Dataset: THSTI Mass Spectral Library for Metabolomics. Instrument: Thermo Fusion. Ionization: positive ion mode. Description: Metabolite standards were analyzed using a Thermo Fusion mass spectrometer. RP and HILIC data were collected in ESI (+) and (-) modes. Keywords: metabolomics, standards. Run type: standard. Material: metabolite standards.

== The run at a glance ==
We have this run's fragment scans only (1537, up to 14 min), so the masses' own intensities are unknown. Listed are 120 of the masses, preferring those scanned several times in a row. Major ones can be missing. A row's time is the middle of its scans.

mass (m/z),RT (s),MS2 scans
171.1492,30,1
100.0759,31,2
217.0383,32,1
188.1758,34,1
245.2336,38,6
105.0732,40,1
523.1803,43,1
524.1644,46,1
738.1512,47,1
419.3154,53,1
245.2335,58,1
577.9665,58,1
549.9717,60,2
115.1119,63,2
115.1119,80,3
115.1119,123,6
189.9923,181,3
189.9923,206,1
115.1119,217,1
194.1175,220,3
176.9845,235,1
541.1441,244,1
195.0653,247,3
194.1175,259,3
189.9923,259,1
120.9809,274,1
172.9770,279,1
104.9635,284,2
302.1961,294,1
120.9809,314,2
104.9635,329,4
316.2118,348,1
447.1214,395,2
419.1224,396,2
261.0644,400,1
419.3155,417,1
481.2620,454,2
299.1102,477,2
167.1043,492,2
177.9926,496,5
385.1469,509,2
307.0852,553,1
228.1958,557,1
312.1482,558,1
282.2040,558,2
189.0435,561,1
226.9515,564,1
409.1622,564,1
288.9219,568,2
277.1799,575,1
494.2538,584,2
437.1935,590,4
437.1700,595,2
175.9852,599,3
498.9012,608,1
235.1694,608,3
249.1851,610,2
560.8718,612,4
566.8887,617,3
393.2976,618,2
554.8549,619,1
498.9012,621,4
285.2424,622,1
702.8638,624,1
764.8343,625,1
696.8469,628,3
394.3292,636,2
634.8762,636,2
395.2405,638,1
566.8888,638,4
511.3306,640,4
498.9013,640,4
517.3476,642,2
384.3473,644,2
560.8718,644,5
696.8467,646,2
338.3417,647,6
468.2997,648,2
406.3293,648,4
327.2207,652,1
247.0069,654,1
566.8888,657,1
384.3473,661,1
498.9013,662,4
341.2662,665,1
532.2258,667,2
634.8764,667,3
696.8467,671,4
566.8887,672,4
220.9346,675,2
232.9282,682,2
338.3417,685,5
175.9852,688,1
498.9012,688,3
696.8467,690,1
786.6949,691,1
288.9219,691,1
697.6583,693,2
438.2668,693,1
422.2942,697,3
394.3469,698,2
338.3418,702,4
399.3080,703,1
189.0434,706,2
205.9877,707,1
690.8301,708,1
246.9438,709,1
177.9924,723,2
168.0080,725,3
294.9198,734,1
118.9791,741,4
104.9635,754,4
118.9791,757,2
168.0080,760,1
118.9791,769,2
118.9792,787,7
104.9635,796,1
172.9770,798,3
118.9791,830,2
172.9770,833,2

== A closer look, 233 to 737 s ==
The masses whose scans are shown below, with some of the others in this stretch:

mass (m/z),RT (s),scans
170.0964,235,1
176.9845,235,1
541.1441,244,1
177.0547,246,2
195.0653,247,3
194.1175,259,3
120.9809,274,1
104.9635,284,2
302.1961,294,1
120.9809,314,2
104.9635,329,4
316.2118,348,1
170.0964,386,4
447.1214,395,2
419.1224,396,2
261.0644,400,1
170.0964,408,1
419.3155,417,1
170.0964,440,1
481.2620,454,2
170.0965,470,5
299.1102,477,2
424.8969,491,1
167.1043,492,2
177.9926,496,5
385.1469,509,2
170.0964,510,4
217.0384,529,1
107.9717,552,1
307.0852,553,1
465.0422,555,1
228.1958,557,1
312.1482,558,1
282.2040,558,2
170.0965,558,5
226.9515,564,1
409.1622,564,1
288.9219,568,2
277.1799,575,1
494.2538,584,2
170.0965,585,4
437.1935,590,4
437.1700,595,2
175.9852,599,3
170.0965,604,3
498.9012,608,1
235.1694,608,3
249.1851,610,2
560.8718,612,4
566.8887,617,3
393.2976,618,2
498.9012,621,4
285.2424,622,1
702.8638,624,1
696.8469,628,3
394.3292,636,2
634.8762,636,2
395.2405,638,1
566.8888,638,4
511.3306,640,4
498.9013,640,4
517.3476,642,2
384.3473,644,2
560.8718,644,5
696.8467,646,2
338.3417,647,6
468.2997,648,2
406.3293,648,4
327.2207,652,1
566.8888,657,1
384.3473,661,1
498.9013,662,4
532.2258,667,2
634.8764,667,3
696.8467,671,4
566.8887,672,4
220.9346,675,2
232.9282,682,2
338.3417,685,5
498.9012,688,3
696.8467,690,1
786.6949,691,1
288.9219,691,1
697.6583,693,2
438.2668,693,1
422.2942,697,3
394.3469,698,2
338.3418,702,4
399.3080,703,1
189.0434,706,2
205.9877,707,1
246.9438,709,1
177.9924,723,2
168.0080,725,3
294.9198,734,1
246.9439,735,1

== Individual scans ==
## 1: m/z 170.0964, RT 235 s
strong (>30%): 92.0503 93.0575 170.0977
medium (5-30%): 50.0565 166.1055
Ion formula C12H12N+; adduct and structure open. Confidence 1.00.
Annotated peaks:
m/z 92.0503 C6H6N+
m/z 93.0575 C6H7N+•
m/z 170.0977 C12H12N+ (precursor)

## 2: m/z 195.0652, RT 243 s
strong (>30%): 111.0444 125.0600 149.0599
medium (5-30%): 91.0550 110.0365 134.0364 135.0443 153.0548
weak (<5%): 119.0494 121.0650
Tentatively Vanillin acetate, COc1cc(C=O)ccc1OC(C)=O or a related isomer (C10H10O4, [M+H]+). Confidence 0.51.
Annotated peaks:
m/z 91.0550 C7H7+
m/z 110.0365 C6H6O2+•
m/z 111.0444 C6H7O2+
m/z 119.0494 C8H7O+
m/z 121.0650 C8H9O+
m/z 125.0600 C7H9O2+
m/z 135.0443 C8H7O2+
m/z 149.0599 C9H9O2+
m/z 153.0548 C8H9O3+
Chance of each structure for C10H10O4 [M+H]+:
Vanillin acetate, COc1cc(C=O)ccc1OC(C)=O, p=0.36
(5-formyl-2-methoxyphenyl) acetate, COc1ccc(C=O)cc1OC(C)=O, p=0.07
other, p=0.57

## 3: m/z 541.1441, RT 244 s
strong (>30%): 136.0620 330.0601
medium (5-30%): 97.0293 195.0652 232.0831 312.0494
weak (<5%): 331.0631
Small ions: 97.0293 C5H5O2+.

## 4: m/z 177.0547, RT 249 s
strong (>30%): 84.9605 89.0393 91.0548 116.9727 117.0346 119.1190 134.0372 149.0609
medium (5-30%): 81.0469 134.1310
Ion formula C10H9O3+; adduct and structure open. Much of the strong signal is not assigned to this ion.

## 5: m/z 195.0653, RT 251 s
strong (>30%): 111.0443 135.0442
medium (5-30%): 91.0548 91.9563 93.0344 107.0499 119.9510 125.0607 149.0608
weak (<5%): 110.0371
Likely formula C10H10O4 ([M+H]+, ion C10H11O4+). Confidence 0.97. Class: Phenols.
Annotated peaks:
m/z 91.0548 C7H7+
m/z 93.0344 C6H5O+
m/z 107.0499 C7H7O+
m/z 111.0443 C6H7O2+
m/z 125.0607 C7H9O2+
m/z 135.0442 C8H7O2+
m/z 149.0608 C9H9O2+
Chance of each structure for C10H10O4 [M+H]+:
Piperonyl acetate, CC(=O)OCc1ccc2c(c1)OCO2, p=0.30
Vanillin acetate, COc1cc(C=O)ccc1OC(C)=O, p=0.07
2-hydroxy-3-(4-hydroxy-3-methoxyphenyl)prop-2-enal, COc1cc(C=C(O)C=O)ccc1O, p=0.06
COc1cc(C(=O)C(C)=O)ccc1O, p=0.04
other, p=0.53

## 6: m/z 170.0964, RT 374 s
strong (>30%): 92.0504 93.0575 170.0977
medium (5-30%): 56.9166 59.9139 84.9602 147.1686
Ion formula C12H12N+; adduct and structure open. Confidence 1.00.
Annotated peaks:
m/z 92.0504 C6H6N+
m/z 93.0575 C6H7N+•
m/z 170.0977 C12H12N+ (precursor)

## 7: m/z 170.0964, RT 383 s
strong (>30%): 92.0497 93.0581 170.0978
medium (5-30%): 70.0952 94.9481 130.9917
Ion formula C12H12N+; adduct and structure open. Confidence 1.00.
Annotated peaks:
m/z 92.0497 C6H6N+
m/z 93.0581 C6H7N+•
m/z 170.0978 C12H12N+ (precursor)

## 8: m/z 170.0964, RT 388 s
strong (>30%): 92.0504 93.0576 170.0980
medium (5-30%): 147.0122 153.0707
Ion formula C12H12N+; adduct and structure open. Confidence 1.00.
Annotated peaks:
m/z 92.0504 C6H6N+
m/z 93.0576 C6H7N+•
m/z 153.0707 C12H9+
m/z 170.0980 C12H12N+ (precursor)

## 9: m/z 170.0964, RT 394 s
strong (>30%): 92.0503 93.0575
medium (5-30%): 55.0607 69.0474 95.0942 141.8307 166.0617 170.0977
Ion formula C12H12N+; adduct and structure open. Confidence 1.00.
Annotated peaks:
m/z 92.0503 C6H6N+
m/z 93.0575 C6H7N+•
m/z 170.0977 C12H12N+ (precursor)

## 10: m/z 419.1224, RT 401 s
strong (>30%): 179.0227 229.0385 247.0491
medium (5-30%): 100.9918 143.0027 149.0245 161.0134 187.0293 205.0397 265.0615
Likely metal adduct ion. Confidence 0.65.

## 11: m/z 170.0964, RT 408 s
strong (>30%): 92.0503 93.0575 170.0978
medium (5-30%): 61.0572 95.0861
Ion formula C12H12N+; adduct and structure open. Confidence 1.00.
Annotated peaks:
m/z 92.0503 C6H6N+
m/z 93.0575 C6H7N+•
m/z 170.0978 C12H12N+ (precursor)

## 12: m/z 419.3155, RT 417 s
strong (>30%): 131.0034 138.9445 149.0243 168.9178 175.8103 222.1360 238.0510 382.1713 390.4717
Tentatively Diisononyl phthalate, CC(C)CCCCCCOC(=O)c1ccccc1C(=O)OCCCCCCC(C)C or a related isomer (C26H42O4, [M+H]+). Much of the strong signal is not assigned to this ion.

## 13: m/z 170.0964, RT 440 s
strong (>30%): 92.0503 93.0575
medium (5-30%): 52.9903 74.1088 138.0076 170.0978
Ion formula C12H12N+; adduct and structure open. Confidence 1.00.
Annotated peaks:
m/z 92.0503 C6H6N+
m/z 93.0575 C6H7N+•
m/z 170.0978 C12H12N+ (precursor)

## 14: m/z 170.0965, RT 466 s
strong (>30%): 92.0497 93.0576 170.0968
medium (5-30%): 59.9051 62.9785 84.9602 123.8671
Ion formula C12H12N+; adduct and structure open. Confidence 1.00.
Annotated peaks:
m/z 92.0497 C6H6N+
m/z 93.0576 C6H7N+•
m/z 170.0968 C12H12N+ (precursor)

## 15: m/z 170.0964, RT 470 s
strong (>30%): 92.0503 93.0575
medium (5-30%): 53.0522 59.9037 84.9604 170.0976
Ion formula C12H12N+; adduct and structure open. Confidence 1.00.
Annotated peaks:
m/z 92.0503 C6H6N+
m/z 93.0575 C6H7N+•
m/z 170.0976 C12H12N+ (precursor)

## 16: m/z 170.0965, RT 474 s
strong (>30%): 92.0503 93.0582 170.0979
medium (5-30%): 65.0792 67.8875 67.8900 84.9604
Ion formula C12H12N+; adduct and structure open. Confidence 1.00.
Annotated peaks:
m/z 92.0503 C6H6N+
m/z 93.0582 C6H7N+•
m/z 170.0979 C12H12N+ (precursor)

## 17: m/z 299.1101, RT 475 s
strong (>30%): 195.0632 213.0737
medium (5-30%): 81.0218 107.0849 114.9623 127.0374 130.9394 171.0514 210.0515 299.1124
Ion formula probably C12H20NaO7+. This spectrum alone may not be enough to confirm it.

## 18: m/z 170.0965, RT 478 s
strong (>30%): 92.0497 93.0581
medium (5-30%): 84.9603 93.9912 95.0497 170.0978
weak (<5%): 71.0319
Ion formula C12H12N+; adduct and structure open. Confidence 1.00.
Annotated peaks:
m/z 92.0497 C6H6N+
m/z 93.0581 C6H7N+•
m/z 170.0978 C12H12N+ (precursor)

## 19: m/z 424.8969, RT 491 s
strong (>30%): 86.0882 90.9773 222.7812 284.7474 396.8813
Likely inorganic or metal-containing ion. Confidence 0.65.

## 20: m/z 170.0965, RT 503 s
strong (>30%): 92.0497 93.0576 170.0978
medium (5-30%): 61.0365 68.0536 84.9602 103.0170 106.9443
Ion formula C12H12N+; adduct and structure open. Confidence 1.00.
Annotated peaks:
m/z 92.0497 C6H6N+
m/z 93.0576 C6H7N+•
m/z 170.0978 C12H12N+ (precursor)

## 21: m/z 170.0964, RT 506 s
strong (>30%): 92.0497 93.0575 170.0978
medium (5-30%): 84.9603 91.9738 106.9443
Ion formula C12H12N+; adduct and structure open. Confidence 1.00. Class: Benzene and substituted derivatives.
Annotated peaks:
m/z 92.0497 C6H6N+
m/z 93.0575 C6H7N+•
m/z 170.0978 C12H12N+ (precursor)

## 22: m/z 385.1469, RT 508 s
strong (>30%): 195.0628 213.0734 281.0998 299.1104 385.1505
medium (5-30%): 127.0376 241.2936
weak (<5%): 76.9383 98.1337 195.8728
Ion formula probably C16H26NaO9+. Another ion of the same compound would help confirm this.

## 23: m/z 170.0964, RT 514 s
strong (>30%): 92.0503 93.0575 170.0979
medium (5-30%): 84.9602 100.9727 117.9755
Ion formula C12H12N+; adduct and structure open. Confidence 1.00. Class: Benzene and substituted derivatives.
Annotated peaks:
m/z 92.0503 C6H6N+
m/z 93.0575 C6H7N+•
m/z 170.0979 C12H12N+ (precursor)

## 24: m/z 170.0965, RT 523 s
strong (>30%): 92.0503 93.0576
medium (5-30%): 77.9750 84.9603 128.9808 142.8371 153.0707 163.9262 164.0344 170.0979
Ion formula C12H12N+; adduct and structure open. Confidence 1.00.
Annotated peaks:
m/z 92.0503 C6H6N+
m/z 93.0576 C6H7N+•
m/z 153.0707 C12H9+
m/z 170.0979 C12H12N+ (precursor)

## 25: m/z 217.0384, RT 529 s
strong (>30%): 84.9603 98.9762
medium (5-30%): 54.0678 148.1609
Likely inorganic or metal-containing ion. Confidence 0.65.

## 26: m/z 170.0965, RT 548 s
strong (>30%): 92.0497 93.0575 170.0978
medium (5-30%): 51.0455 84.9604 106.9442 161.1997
Ion formula C12H12N+; adduct and structure open. Possibly formed in the source. Confidence 1.00.
Annotated peaks:
m/z 92.0497 C6H6N+
m/z 93.0575 C6H7N+•
m/z 170.0978 C12H12N+ (precursor)

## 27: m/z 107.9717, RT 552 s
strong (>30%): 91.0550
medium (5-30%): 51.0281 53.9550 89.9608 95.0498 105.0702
Unknown.

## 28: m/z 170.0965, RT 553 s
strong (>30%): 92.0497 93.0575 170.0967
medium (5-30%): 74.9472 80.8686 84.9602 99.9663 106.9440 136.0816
Ion formula C12H12N+; adduct and structure open. Confidence 1.00.
Annotated peaks:
m/z 92.0497 C6H6N+
m/z 93.0575 C6H7N+•
m/z 170.0967 C12H12N+ (precursor)

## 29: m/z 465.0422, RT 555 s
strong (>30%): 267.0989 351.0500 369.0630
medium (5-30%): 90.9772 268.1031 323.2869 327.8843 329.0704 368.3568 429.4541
Candidate ion formulas, none certain: C19H17N2O8S2+ 0.18.

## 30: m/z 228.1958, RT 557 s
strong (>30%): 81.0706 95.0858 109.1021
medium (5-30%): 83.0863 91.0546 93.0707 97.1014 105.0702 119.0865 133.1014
Ion formula C13H26NO2+; adduct and structure open. Confidence 1.00.
Annotated peaks:
m/z 81.0706 C6H9+
m/z 83.0863 C6H11+
m/z 91.0546 C7H7+
m/z 93.0707 C7H9+
m/z 95.0858 C7H11+
m/z 97.1014 C7H13+
m/z 105.0702 C8H9+
m/z 109.1021 C8H13+
m/z 119.0865 C9H11+
m/z 133.1014 C10H13+

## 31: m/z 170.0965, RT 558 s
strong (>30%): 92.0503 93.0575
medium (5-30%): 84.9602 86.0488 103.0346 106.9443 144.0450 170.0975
Ion formula C12H12N+; adduct and structure open. Confidence 1.00.
Annotated peaks:
m/z 92.0503 C6H6N+
m/z 93.0575 C6H7N+•
m/z 170.0975 C12H12N+ (precursor)

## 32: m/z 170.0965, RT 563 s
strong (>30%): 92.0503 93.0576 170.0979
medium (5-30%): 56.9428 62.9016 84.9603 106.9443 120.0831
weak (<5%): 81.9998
Ion formula C12H12N+; adduct and structure open. Confidence 1.00.
Annotated peaks:
m/z 92.0503 C6H6N+
m/z 93.0576 C6H7N+•
m/z 170.0979 C12H12N+ (precursor)

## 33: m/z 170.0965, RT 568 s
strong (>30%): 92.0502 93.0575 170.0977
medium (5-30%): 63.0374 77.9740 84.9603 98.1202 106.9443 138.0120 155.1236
Ion formula C12H12N+; adduct and structure open. Confidence 1.00.
Annotated peaks:
m/z 92.0502 C6H6N+
m/z 93.0575 C6H7N+•
m/z 170.0977 C12H12N+ (precursor)

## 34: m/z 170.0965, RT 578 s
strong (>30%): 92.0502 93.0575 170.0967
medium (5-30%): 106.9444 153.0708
Ion formula C12H12N+; adduct and structure open. Confidence 1.00.
Annotated peaks:
m/z 92.0502 C6H6N+
m/z 93.0575 C6H7N+•
m/z 153.0708 C12H9+
m/z 170.0967 C12H12N+ (precursor)

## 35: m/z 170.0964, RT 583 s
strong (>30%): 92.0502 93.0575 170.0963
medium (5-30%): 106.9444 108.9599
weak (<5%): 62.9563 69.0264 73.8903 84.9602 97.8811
Ion formula C12H12N+; adduct and structure open. Confidence 1.00. Class: Benzene and substituted derivatives.
Annotated peaks:
m/z 92.0502 C6H6N+
m/z 93.0575 C6H7N+•
m/z 170.0963 C12H12N+ (precursor)

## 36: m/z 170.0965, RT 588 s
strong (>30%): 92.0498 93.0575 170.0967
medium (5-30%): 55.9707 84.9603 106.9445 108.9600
Ion formula C12H12N+; adduct and structure open. Confidence 1.00.
Annotated peaks:
m/z 92.0498 C6H6N+
m/z 93.0575 C6H7N+•
m/z 170.0967 C12H12N+ (precursor)

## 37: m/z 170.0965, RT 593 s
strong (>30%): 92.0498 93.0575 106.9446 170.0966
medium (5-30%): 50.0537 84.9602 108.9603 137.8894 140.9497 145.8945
Ion formula C12H12N+; adduct and structure open. Confidence 1.00.
Annotated peaks:
m/z 92.0498 C6H6N+
m/z 93.0575 C6H7N+•
m/z 170.0966 C12H12N+ (precursor)

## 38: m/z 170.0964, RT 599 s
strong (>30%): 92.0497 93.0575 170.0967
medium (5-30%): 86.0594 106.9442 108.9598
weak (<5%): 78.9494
Ion formula C12H12N+; adduct and structure open. Confidence 1.00.
Annotated peaks:
m/z 92.0497 C6H6N+
m/z 93.0575 C6H7N+•
m/z 170.0967 C12H12N+ (precursor)

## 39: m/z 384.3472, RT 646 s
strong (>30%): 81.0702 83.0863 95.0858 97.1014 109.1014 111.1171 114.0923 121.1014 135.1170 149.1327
Likely formula C23H45NO3 ([M+H]+, ion C23H46NO3+). Confidence 0.97.
Annotated peaks:
m/z 81.0702 C6H9+
m/z 83.0863 C6H11+
m/z 95.0858 C7H11+
m/z 97.1014 C7H13+
m/z 109.1014 C8H13+
m/z 111.1171 C8H15+
m/z 114.0923 C6H12NO+
m/z 121.1014 C9H13+
m/z 135.1170 C10H15+
m/z 149.1327 C11H17+
Chance of each structure for C23H45NO3 [M+H]+:
23-amino-23-oxotricosanoic acid, NC(=O)CCCCCCCCCCCCCCCCCCCCCC(=O)O, p=0.13
other, p=0.87

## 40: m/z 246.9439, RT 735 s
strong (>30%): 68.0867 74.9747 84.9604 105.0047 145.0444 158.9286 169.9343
Likely inorganic or metal-containing ion. Confidence 0.65.

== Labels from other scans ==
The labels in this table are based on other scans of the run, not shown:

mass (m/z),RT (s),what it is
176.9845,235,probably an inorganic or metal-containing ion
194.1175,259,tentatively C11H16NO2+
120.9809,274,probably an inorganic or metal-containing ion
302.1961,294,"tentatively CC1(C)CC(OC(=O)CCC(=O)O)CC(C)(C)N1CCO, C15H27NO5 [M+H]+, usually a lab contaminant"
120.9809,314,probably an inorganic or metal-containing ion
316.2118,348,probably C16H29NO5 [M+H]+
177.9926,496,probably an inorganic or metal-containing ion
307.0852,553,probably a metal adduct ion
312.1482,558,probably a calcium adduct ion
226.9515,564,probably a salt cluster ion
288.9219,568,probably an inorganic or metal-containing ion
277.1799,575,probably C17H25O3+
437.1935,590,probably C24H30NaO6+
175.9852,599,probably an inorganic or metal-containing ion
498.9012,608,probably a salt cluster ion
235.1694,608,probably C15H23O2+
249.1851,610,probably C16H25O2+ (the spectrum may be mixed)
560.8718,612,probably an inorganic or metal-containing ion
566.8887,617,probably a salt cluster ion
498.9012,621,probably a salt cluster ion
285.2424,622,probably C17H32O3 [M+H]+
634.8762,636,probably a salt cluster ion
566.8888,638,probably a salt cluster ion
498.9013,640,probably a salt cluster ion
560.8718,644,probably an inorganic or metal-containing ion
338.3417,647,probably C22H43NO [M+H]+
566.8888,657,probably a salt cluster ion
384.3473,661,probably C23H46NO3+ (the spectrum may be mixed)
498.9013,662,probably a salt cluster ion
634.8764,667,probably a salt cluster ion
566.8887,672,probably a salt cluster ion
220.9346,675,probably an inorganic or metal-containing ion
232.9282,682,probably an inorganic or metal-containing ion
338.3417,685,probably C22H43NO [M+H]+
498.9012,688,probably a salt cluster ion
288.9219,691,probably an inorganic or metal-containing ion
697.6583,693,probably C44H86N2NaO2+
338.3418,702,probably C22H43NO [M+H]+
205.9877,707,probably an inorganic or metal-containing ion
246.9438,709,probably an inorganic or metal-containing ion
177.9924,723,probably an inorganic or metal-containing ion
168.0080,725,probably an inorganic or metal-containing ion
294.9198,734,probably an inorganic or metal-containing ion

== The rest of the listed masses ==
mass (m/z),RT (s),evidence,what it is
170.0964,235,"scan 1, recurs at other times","C12H12N+ (perhaps background, or a peak's tail)"
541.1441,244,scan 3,not assigned
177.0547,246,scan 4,probably C10H9O3+ (the spectrum may be mixed)
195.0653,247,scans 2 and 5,"tentatively Vanillin acetate or an isomer, C10H10O4 [M+H]+"
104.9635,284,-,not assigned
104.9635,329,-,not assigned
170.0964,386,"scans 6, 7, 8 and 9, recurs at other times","C12H12N+ (perhaps background, or a peak's tail)"
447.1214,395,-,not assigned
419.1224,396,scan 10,probably a metal adduct ion
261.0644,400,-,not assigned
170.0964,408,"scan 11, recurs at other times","C12H12N+ (perhaps background, or a peak's tail)"
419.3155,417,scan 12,"tentatively Diisononyl phthalate or an isomer, C26H42O4 [M+H]+ (the spectrum may be mixed), usually a lab contaminant"
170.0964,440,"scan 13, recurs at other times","C12H12N+ (perhaps background, or a peak's tail)"
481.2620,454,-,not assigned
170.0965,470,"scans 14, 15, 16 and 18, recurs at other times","C12H12N+ (perhaps background, or a peak's tail)"
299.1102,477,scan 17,tentatively C12H20NaO7+
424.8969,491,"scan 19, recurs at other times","probably an inorganic or metal-containing ion (perhaps background, or a peak's tail)"
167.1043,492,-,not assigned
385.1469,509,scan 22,tentatively C16H26NaO9+
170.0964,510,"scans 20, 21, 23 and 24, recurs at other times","C12H12N+ (perhaps background, or a peak's tail)"
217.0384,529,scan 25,probably an inorganic or metal-containing ion
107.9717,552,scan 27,not assigned
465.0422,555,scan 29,not assigned
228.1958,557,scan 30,C13H26NO2+
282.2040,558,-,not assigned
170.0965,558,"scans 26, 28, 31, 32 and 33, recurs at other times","C12H12N+ (perhaps background, or a peak's tail)"
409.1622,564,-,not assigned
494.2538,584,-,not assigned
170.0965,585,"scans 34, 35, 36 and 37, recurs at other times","C12H12N+ (perhaps background, or a peak's tail)"
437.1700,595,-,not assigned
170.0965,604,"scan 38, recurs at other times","C12H12N+ (perhaps background, or a peak's tail)"
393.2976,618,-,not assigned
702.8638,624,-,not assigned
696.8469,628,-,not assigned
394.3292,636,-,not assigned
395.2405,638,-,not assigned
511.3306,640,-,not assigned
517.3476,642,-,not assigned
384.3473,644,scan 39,probably C23H45NO3 [M+H]+
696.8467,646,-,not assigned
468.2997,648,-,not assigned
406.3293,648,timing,probably [M+Na]+ of the molecule that gives 384.3473 (C23H45NO3)
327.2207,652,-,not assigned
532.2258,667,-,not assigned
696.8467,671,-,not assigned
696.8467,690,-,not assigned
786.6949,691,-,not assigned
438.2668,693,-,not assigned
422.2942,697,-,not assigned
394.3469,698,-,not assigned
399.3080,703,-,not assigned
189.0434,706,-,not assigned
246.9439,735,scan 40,probably an inorganic or metal-containing ion

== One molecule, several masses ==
- At 644 s, 2 masses probably come from one molecule, C23H45NO3: 384.3473 [M+H]+ and 406.3293 [M+Na]+.